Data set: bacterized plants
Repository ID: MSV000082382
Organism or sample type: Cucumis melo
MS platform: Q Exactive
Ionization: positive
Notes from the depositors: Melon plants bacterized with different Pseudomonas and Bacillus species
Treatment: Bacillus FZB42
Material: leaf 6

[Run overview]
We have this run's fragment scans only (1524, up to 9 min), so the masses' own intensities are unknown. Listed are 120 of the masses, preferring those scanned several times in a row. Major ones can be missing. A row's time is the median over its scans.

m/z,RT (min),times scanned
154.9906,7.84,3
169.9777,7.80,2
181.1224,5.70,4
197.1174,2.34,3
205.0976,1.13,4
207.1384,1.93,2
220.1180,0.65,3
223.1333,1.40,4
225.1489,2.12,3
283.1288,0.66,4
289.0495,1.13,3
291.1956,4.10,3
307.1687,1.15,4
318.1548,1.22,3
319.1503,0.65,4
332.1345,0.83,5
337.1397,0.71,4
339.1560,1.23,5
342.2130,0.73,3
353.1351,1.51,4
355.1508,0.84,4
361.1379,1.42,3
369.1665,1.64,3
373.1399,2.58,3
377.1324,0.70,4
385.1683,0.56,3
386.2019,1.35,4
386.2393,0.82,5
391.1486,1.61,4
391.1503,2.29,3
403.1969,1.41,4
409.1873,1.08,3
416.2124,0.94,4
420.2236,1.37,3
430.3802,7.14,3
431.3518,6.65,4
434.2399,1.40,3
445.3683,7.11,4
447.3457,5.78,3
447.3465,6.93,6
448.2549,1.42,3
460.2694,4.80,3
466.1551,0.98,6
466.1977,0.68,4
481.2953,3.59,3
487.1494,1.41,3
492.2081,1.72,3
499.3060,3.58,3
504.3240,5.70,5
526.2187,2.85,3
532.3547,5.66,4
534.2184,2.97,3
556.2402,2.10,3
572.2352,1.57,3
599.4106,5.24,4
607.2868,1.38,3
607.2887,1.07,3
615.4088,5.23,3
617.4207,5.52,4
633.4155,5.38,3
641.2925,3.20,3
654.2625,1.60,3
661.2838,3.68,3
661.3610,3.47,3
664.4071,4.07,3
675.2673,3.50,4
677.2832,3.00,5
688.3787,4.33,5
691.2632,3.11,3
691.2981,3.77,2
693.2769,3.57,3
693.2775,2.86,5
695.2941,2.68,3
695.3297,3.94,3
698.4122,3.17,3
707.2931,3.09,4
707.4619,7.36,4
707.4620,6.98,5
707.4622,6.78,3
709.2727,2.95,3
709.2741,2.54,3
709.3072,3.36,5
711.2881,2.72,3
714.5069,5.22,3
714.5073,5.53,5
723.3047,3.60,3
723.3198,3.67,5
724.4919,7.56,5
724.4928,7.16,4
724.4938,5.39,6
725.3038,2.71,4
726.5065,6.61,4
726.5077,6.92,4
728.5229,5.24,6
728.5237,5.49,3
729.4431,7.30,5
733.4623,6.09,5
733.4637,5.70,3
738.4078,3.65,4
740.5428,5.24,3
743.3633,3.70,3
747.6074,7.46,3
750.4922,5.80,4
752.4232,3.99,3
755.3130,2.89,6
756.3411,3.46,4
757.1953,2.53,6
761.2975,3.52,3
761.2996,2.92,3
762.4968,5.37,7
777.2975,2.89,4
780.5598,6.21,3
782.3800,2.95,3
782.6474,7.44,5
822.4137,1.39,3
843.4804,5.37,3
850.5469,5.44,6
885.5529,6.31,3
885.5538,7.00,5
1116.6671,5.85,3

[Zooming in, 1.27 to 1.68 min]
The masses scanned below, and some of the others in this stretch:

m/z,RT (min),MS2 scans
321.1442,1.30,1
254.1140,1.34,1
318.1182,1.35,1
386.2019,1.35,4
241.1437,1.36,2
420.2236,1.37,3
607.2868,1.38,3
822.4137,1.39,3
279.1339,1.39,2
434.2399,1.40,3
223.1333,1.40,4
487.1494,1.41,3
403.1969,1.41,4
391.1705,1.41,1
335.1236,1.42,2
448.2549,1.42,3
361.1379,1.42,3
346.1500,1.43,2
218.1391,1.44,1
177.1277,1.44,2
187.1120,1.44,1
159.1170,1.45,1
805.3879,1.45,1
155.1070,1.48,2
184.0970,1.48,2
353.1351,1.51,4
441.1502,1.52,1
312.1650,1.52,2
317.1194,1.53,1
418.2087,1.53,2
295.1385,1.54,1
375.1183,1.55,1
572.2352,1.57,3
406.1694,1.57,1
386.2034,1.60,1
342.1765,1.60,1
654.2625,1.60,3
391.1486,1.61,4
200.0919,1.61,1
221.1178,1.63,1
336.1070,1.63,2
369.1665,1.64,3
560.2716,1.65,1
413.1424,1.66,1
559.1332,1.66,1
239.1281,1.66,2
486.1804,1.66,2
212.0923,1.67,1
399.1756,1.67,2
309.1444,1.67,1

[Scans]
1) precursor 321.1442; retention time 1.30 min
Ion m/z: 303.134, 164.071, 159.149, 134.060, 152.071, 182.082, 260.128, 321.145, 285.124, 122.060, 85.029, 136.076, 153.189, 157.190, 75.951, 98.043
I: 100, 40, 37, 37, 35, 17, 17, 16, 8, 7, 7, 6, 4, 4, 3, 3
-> The ion is C16H21N2O5+. Estimated probability 0.94.
Structure candidates for C16H20N2O5 [M+H]+, most likely first:
CC1=C(O)C(=CO)C(CO)=CN1Cc1cnc(C)c(O)c1CO (0.07)
Cc1ncc(CO)c(Cc2nc(C)c(O)c(CO)c2CO)c1O (0.05)
Cc1ncc(Cc2nc(C)c(O)c(CO)c2CO)c(CO)c1O (0.04)
none of these (0.84)
Fragment ions:
321.145 C16H21N2O5+ (precursor)
303.134 C16H19N2O4+ loss of H2O
285.124 C16H17N2O3+ loss of 2 H2O
260.128 C15H18NO3+ loss of CH3NO2
182.082 C9H12NO3+ loss of C7H9NO2
164.071 C9H10NO2+ loss of C7H11NO3
152.071 C8H10NO2+ loss of C8H11NO3
136.076 C8H10NO+ loss of C8H11NO4
134.060 C8H8NO+ loss of C8H13NO4
122.060 C7H8NO+ loss of C9H13NO4
85.029 C4H5O2+

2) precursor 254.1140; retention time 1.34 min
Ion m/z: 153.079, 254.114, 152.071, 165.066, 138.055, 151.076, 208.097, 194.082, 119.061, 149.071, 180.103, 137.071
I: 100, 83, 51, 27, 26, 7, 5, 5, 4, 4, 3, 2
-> The ion is C11H16N3O4+. Estimated probability 0.96. Likely class: Pyridines and derivatives.
Fragment ions:
254.114 C11H16N3O4+ (precursor)
194.082 C10H12NO3+ loss of CH4N2O
165.066 C8H9N2O2+ loss of C3H7NO2
153.079 C8H11NO2+•
152.071 C8H10NO2+ loss of C3H6N2O2
151.076 C9H11O2+ loss of C2H5N3O2
149.071 C8H9N2O+ loss of C3H7NO3
138.055 C7H8NO2+ loss of C4H8N2O2
119.061 C7H7N2+ loss of C4H9NO4

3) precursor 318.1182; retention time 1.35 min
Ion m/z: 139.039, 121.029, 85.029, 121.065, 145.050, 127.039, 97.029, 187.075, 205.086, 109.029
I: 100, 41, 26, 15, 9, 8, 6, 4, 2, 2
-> Tentatively Benzoic acid + 1O, O-Hex, O=C(O)c1ccc(OC2OC(CO)C(O)C(O)C2O)cc1 or a related isomer (C13H16O8, [M+NH4]+). Estimated probability 0.62.
Structure candidates for C13H16O8 [M+NH4]+, most likely first:
Benzoic acid + 1O, O-Hex, O=C(O)c1ccc(OC2OC(CO)C(O)C(O)C2O)cc1 (0.14)
glucosyl salicylate, O=C(OC1OC(CO)C(O)C(O)C1O)c1ccccc1O (0.04)
1-(4-Hydroxybenzoyl)glucose, O=C(OC1OC(CO)C(O)C(O)C1O)c1ccc(O)cc1 (0.04)
none of these (0.78)
Fragment ions:
145.050 C6H9O4+ loss of C7H11NO4
139.039 C7H7O3+ loss of C6H13NO5
127.039 C6H7O3+ loss of C7H13NO5
121.065 C8H9O+ loss of C5H11NO7
121.029 C7H5O2+ loss of C6H15NO6
97.029 C5H5O2+
85.029 C4H5O2+

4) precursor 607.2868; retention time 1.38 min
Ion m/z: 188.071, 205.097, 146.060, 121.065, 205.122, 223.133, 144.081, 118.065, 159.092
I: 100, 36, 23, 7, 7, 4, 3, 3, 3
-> Small ions: 121.065 C8H9O+. Tentative formulas, best first: C30H43N2O11+, score 0.29.

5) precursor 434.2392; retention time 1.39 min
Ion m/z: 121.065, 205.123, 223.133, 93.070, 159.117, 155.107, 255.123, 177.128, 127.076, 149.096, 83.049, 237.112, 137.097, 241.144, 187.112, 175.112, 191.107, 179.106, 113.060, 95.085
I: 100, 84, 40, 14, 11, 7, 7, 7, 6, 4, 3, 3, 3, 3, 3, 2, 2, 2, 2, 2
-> Tentative formulas, best first: C20H36NO9+, score 0.84. Top candidate: [M+NH4]+ of C20H32O9. Assuming C20H36NO9+: fragments: 255.123 C13H19O5+, 223.133 C13H19O3+, 205.123 C13H17O2+, 177.128 C12H17O+, 159.117 C12H15+, 155.107 C9H15O2+, 127.076 C7H11O2+, 121.065 C8H9O+, 93.070 C7H9+.

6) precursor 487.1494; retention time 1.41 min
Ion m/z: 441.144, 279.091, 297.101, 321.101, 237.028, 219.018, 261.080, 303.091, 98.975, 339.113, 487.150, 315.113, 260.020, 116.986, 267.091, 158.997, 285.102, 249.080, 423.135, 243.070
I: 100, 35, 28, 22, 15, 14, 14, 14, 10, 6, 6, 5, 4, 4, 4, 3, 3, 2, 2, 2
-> Precursor loses CH2O2 to 441.144. Tentative formulas, best first: C18H33O11P2+, score 0.26.

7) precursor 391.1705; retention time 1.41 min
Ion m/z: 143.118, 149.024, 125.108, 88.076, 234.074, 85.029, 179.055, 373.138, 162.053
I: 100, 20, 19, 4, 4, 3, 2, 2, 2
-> Small ions: 143.118 C7H15N2O+, 125.108 C7H13N2+. Tentative formulas, best first: C16H27N2O9+, score 0.18.

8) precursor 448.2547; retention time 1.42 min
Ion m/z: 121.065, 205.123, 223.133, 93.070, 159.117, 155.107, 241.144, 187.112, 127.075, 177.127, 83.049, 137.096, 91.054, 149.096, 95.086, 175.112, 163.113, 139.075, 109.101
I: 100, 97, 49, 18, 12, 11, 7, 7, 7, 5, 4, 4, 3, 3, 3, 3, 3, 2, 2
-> Tentative composition C21H38NO9+. Estimated probability 0.60.
Fragment ions:
241.144 C13H21O4+
223.133 C13H19O3+
205.123 C13H17O2+
187.112 C13H15O+
177.127 C12H17O+
159.117 C12H15+
155.107 C9H15O2+
127.075 C7H11O2+
121.065 C8H9O+
93.070 C7H9+
83.049 C5H7O+

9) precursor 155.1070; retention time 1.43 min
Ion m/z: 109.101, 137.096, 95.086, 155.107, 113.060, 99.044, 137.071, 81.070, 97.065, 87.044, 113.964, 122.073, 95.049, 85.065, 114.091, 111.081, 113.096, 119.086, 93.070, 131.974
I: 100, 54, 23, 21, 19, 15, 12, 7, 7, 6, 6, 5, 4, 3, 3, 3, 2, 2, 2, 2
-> C9H15O2+; most likely C9H14O2 as [M+H]+. No structure assigned. Estimated probability 0.94.
Structure candidates for C9H14O2 [M+H]+, most likely first:
2-nonen-4-olide, CCCCCC1C=CC(=O)O1 (0.43)
2-butan-2-yl-2,3-dihydropyran-6-one, CCC(C)C1CC=CC(=O)O1 (0.05)
2-butyl-3-methyl-2H-furan-5-one, CCCCC1OC(=O)C=C1C (0.03)
none of these (0.49)
Fragment ions:
155.107 C9H15O2+ (precursor)
137.096 C9H13O+ loss of H2O
113.060 C6H9O2+ loss of C3H6
109.101 C8H13+ loss of CH2O2
99.044 C5H7O2+ loss of C4H8
97.065 C6H9O+ loss of C3H6O
95.086 C7H11+ loss of C2H4O2
87.044 C4H7O2+ loss of C5H8
81.070 C6H9+ loss of C3H6O2

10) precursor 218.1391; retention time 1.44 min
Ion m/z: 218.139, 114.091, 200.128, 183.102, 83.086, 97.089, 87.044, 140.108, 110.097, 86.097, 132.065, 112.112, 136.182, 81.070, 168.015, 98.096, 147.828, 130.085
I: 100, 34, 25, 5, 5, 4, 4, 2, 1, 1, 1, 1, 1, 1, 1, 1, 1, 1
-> The ion is C10H20NO4+. Estimated probability 0.97.
Fragment ions:
218.139 C10H20NO4+ (precursor)
200.128 C10H18NO3+ loss of H2O
183.102 C10H15O3+ loss of H2O + NH3
140.108 C8H14NO+ loss of C2H6O3
114.091 C6H12NO+ loss of C4H8O3
87.044 C4H7O2+ loss of C6H13NO2
83.086 C6H11+ loss of C4H9NO4

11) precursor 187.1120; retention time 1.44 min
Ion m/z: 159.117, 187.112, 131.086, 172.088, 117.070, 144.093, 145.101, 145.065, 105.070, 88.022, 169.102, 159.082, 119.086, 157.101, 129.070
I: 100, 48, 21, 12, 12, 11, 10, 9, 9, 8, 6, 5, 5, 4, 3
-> The ion is C13H15O+. Estimated probability 0.99.
Fragment ions:
187.112 C13H15O+ (precursor)
172.088 C12H12O+•
169.102 C13H13+ loss of H2O
159.117 C12H15+ loss of CO
145.101 C11H13+ loss of C2H2O
145.065 C10H9O+ loss of C3H6
144.093 C11H12+•
131.086 C10H11+ loss of C3H4O
119.086 C9H11+ loss of C4H4O
117.070 C9H9+ loss of C4H6O
105.070 C8H9+ loss of C5H6O

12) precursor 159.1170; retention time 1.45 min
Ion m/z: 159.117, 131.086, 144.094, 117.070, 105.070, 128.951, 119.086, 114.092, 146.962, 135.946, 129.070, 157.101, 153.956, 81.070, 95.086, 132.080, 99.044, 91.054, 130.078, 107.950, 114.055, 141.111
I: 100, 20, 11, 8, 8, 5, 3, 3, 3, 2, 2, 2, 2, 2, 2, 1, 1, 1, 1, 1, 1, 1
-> The ion is C12H15+. Estimated probability 1.00.
Fragment ions:
159.117 C12H15+ (precursor)
144.094 C11H12+•
131.086 C10H11+ loss of C2H4
129.070 C10H9+ loss of C2H6
119.086 C9H11+ loss of C3H4
117.070 C9H9+ loss of C3H6
105.070 C8H9+ loss of C4H6
95.086 C7H11+ loss of C5H4
91.054 C7H7+ loss of C5H8
81.070 C6H9+ loss of C6H6

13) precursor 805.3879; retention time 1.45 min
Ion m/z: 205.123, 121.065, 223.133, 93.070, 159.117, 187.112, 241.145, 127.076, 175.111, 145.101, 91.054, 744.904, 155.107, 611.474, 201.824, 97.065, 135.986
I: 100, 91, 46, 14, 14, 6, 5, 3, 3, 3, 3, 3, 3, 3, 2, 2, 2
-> Tentative composition C38H61O18+. Estimated probability 0.71.
Fragment ions:
223.133 C13H19O3+
205.123 C13H17O2+
187.112 C13H15O+
159.117 C12H15+
121.065 C8H9O+
93.070 C7H9+

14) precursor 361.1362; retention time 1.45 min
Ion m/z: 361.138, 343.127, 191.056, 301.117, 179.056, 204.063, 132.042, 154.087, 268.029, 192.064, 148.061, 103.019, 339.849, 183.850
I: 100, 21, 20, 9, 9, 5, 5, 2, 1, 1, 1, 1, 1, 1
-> C16H22N2NaO6+; most likely C16H22N2O6 as [M+Na]+. No structure assigned. This ion alone may not settle the call. Estimated probability 0.76.
Fragment ions:
361.138 C16H22N2NaO6+ (precursor)
343.127 C16H20N2NaO5+ loss of H2O
301.117 C14H18N2NaO4+ loss of C2H4O2
204.063 C9H11NNaO3+ loss of C7H11NO3
192.064 C8H11NNaO3+ loss of C8H11NO3
191.056 C7H11O6+ loss of C9H11N2Na
179.056 C6H11O6+ loss of C10H11N2Na
154.087 C8H12NO2+
148.061 C5H10NO4+
132.042 C6H7NNaO+

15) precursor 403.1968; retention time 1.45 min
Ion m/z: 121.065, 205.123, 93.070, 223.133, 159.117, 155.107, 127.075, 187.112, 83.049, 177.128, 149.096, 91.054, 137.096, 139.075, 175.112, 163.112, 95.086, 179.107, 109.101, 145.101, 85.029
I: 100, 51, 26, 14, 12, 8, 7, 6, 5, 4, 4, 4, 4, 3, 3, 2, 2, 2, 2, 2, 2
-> C19H31O9+; most likely C19H30O9 as [M+H]+. No structure assigned. Estimated probability 0.84.
Fragment ions:
223.133 C13H19O3+ loss of C6H12O6
205.123 C13H17O2+ loss of C6H14O7
187.112 C13H15O+
177.128 C12H17O+
159.117 C12H15+
155.107 C9H15O2+
149.096 C10H13O+
127.075 C7H11O2+
121.065 C8H9O+
93.070 C7H9+
83.049 C5H7O+

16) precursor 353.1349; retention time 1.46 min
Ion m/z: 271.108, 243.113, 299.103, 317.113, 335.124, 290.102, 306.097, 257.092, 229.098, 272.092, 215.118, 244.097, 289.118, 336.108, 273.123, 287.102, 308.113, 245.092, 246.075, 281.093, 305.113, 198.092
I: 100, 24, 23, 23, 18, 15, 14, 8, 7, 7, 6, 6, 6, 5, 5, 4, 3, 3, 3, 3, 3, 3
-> C16H21N2O7+; most likely C16H20N2O7 as [M+H]+. No structure assigned. Estimated probability 0.79.
Fragment ions:
336.108 C16H18NO7+ loss of NH3
335.124 C16H19N2O6+ loss of H2O
317.113 C16H17N2O5+ loss of 2 H2O
306.097 C15H16NO6+ loss of CH5NO
299.103 C16H15N2O4+ loss of 3 H2O
290.102 C15H16NO5+ loss of CH5NO2
289.118 C15H17N2O4+ loss of CH2O2 + H2O
287.102 C15H15N2O4+
273.123 C15H17N2O3+ loss of CH4O4
272.092 C15H14NO4+
271.108 C15H15N2O3+
257.092 C14H13N2O3+
244.097 C14H14NO3+ loss of C2H7NO4
243.113 C14H15N2O2+ loss of C2H6O5
229.098 C13H13N2O2+ loss of C3H8O5
215.118 C13H15N2O+ loss of C3H6O6

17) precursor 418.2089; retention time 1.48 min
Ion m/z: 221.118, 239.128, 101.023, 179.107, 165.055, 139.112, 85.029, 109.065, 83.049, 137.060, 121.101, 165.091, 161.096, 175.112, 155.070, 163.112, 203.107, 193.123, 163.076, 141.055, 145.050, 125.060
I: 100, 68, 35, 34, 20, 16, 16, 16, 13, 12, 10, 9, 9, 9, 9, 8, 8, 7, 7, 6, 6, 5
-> Tentative composition C19H32NO9+. Estimated probability 0.56.
Fragment ions:
239.128 C13H19O4+ loss of C6H13NO5
221.118 C13H17O3+ loss of C6H15NO6
203.107 C13H15O2+
193.123 C12H17O2+
179.107 C11H15O2+
175.112 C12H15O+
165.091 C10H13O2+
165.055 C9H9O3+
163.112 C11H15O+
163.076 C10H11O2+
161.096 C11H13O+
155.070 C8H11O3+
145.050 C6H9O4+
141.055 C7H9O3+
139.112 C9H15O+
137.060 C8H9O2+
125.060 C7H9O2+
121.101 C9H13+
109.065 C7H9O+
101.023 C4H5O3+
85.029 C4H5O2+
83.049 C5H7O+

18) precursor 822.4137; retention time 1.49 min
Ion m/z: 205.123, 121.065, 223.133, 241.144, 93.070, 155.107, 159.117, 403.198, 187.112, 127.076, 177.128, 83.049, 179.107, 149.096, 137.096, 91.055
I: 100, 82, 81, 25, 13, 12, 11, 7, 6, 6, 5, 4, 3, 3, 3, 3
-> Comes out with scan 15, and the two masses fit one molecule, C19H30O9, as [M+H]+ there and [2M+NH4]+ here. From this scan alone: Small ions: 159.117 C12H15+, 127.076 C7H11O2+, 121.065 C8H9O+, 93.070 C7H9+.

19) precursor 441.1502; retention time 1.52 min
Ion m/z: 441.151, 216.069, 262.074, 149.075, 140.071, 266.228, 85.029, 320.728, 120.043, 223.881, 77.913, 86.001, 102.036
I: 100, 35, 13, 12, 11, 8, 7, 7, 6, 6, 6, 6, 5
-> Small ions: 140.071 C7H10NO2+, 85.029 C4H5O2+.

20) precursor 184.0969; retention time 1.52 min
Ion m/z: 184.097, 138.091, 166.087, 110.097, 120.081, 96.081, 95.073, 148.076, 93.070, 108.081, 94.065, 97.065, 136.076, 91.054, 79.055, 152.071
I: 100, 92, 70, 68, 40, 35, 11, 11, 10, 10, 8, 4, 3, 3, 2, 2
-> C9H14NO3+; most likely C9H13NO3 as [M+H]+. No structure assigned. Estimated probability 0.97.
Structure candidates for C9H13NO3 [M+H]+, most likely first:
2-(2,5-dimethylpyrrol-1-yl)-3-hydroxypropanoic acid, Cc1ccc(C)n1C(CO)C(=O)O (0.44)
3-(2,4-dimethyl-1H-pyrrol-3-yl)-2-hydroxypropanoic acid, Cc1c[nH]c(C)c1CC(O)C(=O)O (0.20)
none of these (0.36)
Fragment ions:
184.097 C9H14NO3+ (precursor)
166.087 C9H12NO2+ loss of H2O
148.076 C9H10NO+ loss of 2 H2O
138.091 C8H12NO+ loss of CH2O2
120.081 C8H10N+ loss of CH2O2 + H2O
110.097 C7H12N+ loss of C2H2O3
108.081 C7H10N+ loss of C2H4O3
97.065 C6H9O+ loss of C3H5NO2
96.081 C6H10N+ loss of C3H4O3
94.065 C6H8N+ loss of C3H6O3
93.070 C7H9+ loss of C2H5NO3

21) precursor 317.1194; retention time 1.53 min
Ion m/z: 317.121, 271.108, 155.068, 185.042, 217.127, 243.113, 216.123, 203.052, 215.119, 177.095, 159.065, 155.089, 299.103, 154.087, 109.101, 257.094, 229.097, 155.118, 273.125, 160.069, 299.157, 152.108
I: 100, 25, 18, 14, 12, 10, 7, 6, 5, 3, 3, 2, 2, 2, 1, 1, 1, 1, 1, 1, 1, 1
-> Tentative composition C12H22NaO8+. This scan alone may not settle the call.

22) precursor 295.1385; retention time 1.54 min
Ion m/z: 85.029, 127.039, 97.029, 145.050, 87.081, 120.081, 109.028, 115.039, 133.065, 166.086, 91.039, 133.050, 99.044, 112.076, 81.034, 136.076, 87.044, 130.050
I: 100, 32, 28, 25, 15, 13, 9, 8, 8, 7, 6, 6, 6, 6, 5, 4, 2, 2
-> Small ions: 145.050 C6H9O4+, 120.081 C8H10N+, 115.039 C5H7O3+, 112.076 C6H10NO+, 99.044 C5H7O2+, 91.039 C3H7O3+, 87.081 C5H11O+, 85.029 C4H5O2+.

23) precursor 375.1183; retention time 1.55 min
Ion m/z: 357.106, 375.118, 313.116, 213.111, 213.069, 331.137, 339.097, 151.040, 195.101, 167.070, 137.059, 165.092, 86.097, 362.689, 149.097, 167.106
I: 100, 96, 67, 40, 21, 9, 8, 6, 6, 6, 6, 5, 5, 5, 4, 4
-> Appears at about the same time as scan 16, and together they fit one molecule, C16H20N2O7, as [M+H]+ there and [M+Na]+ here. So this ion is probably C16H20N2NaO7+.
Fragment ions:
375.118 C16H20N2NaO7+ (precursor)
357.106 C16H18N2NaO6+ loss of H2O
313.116 C15H18N2NaO4+ loss of CH2O3
195.101 C11H15O3+ loss of C5H5N2NaO4
167.070 C9H11O3+
165.092 C10H13O2+
151.040 C8H7O3+
137.059 C8H9O2+
86.097 C5H12N+

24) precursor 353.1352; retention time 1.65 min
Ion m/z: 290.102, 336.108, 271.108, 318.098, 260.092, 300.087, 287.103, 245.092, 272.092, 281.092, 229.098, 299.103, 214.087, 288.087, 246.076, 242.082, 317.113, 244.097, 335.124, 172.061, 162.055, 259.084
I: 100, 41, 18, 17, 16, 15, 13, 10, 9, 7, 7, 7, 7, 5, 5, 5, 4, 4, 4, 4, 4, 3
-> The ion is C16H21N2O7+. Estimated probability 0.99.
Fragment ions:
336.108 C16H18NO7+ loss of NH3
335.124 C16H19N2O6+ loss of H2O
318.098 C16H16NO6+ loss of H2O + NH3
317.113 C16H17N2O5+ loss of 2 H2O
300.087 C16H14NO5+ loss of 2 H2O + NH3
299.103 C16H15N2O4+ loss of 3 H2O
290.102 C15H16NO5+ loss of CH5NO2
288.087 C15H14NO5+
287.103 C15H15N2O4+
281.092 C16H13N2O3+
272.092 C15H14NO4+
271.108 C15H15N2O3+
260.092 C14H14NO4+ loss of C2H7NO3
246.076 C13H12NO4+ loss of C3H9NO3
245.092 C13H13N2O3+ loss of C3H8O4
244.097 C14H14NO3+ loss of C2H7NO4
242.082 C14H12NO3+
229.098 C13H13N2O2+ loss of C3H8O5
214.087 C13H12NO2+ loss of C3H9NO5

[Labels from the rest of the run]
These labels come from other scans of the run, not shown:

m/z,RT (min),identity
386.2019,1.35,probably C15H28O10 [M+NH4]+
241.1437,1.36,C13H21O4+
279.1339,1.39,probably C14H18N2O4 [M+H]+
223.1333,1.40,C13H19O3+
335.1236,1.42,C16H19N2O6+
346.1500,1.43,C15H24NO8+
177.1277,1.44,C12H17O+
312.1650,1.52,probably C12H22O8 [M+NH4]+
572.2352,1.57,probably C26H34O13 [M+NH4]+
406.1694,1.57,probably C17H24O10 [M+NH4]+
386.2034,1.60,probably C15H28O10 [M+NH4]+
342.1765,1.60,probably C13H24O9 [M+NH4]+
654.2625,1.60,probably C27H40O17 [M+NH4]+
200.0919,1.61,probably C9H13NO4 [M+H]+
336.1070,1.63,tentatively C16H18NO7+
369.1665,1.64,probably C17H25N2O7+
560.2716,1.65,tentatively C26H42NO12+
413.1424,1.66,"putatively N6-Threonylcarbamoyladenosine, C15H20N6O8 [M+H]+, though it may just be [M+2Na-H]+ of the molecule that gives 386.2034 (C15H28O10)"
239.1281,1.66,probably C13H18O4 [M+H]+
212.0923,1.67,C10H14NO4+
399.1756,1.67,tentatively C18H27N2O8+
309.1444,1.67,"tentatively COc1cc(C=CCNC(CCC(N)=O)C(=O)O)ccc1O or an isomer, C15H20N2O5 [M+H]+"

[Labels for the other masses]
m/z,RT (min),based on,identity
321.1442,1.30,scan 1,C16H21N2O5+
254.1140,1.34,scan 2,C11H16N3O4+
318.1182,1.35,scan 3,"tentatively Benzoic acid + 1O, O-Hex or an isomer, C13H16O8 [M+NH4]+"
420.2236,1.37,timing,probably [M+NH4]+ of the molecule that gives 403.1969 (C19H30O9)
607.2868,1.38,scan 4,unknown
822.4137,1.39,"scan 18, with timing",probably [2M+NH4]+ of the molecule that gives 403.1969 (C19H30O9)
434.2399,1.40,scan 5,unknown
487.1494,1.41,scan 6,unknown
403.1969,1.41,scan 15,probably C19H30O9 [M+H]+
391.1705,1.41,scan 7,unknown
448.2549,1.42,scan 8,tentatively C21H38NO9+
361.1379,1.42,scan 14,probably C16H22N2O6 [M+Na]+
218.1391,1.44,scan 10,C10H20NO4+
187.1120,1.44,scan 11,C13H15O+
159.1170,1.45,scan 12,C12H15+
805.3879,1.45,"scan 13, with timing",probably [2M+H]+ of the molecule that gives 403.1969 (C19H30O9)
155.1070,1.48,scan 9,probably C9H14O2 [M+H]+
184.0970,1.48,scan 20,probably C9H13NO3 [M+H]+
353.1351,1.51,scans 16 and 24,probably C16H20N2O7 [M+H]+
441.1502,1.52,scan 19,unknown
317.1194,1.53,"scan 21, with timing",probably [M+Na]+ of the molecule that gives 312.1650 (C12H22O8)
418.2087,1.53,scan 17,tentatively C19H32NO9+
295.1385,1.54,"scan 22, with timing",probably [M+H]+ of the molecule that gives 312.1650 (C12H22O8)
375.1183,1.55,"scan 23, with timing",probably [M+Na]+ of the molecule that gives 353.1351 (C16H20N2O7)
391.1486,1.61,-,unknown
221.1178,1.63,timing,probably [M+H-H2O]+ of the molecule that gives 239.1281 (C13H18O4)
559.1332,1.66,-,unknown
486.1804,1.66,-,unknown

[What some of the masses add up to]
- At 1.41 min, 4 masses probably come from one molecule, C19H30O9: 403.1969 [M+H]+, 420.2236 [M+NH4]+, 805.3879 [2M+H]+ and 822.4137 [2M+NH4]+.
- At 1.51 min, 2 masses probably come from one molecule, C16H20N2O7: 353.1351 [M+H]+ and 375.1183 [M+Na]+.
- At 1.52 min, 3 masses probably come from one molecule, C12H22O8: 312.1650 [M+NH4]+, 295.1385 [M+H]+ and 317.1194 [M+Na]+.
- At 1.66 min, 2 masses probably come from one molecule, C13H18O4: 239.1281 [M+H]+ and 221.1178 [M+H-H2O]+.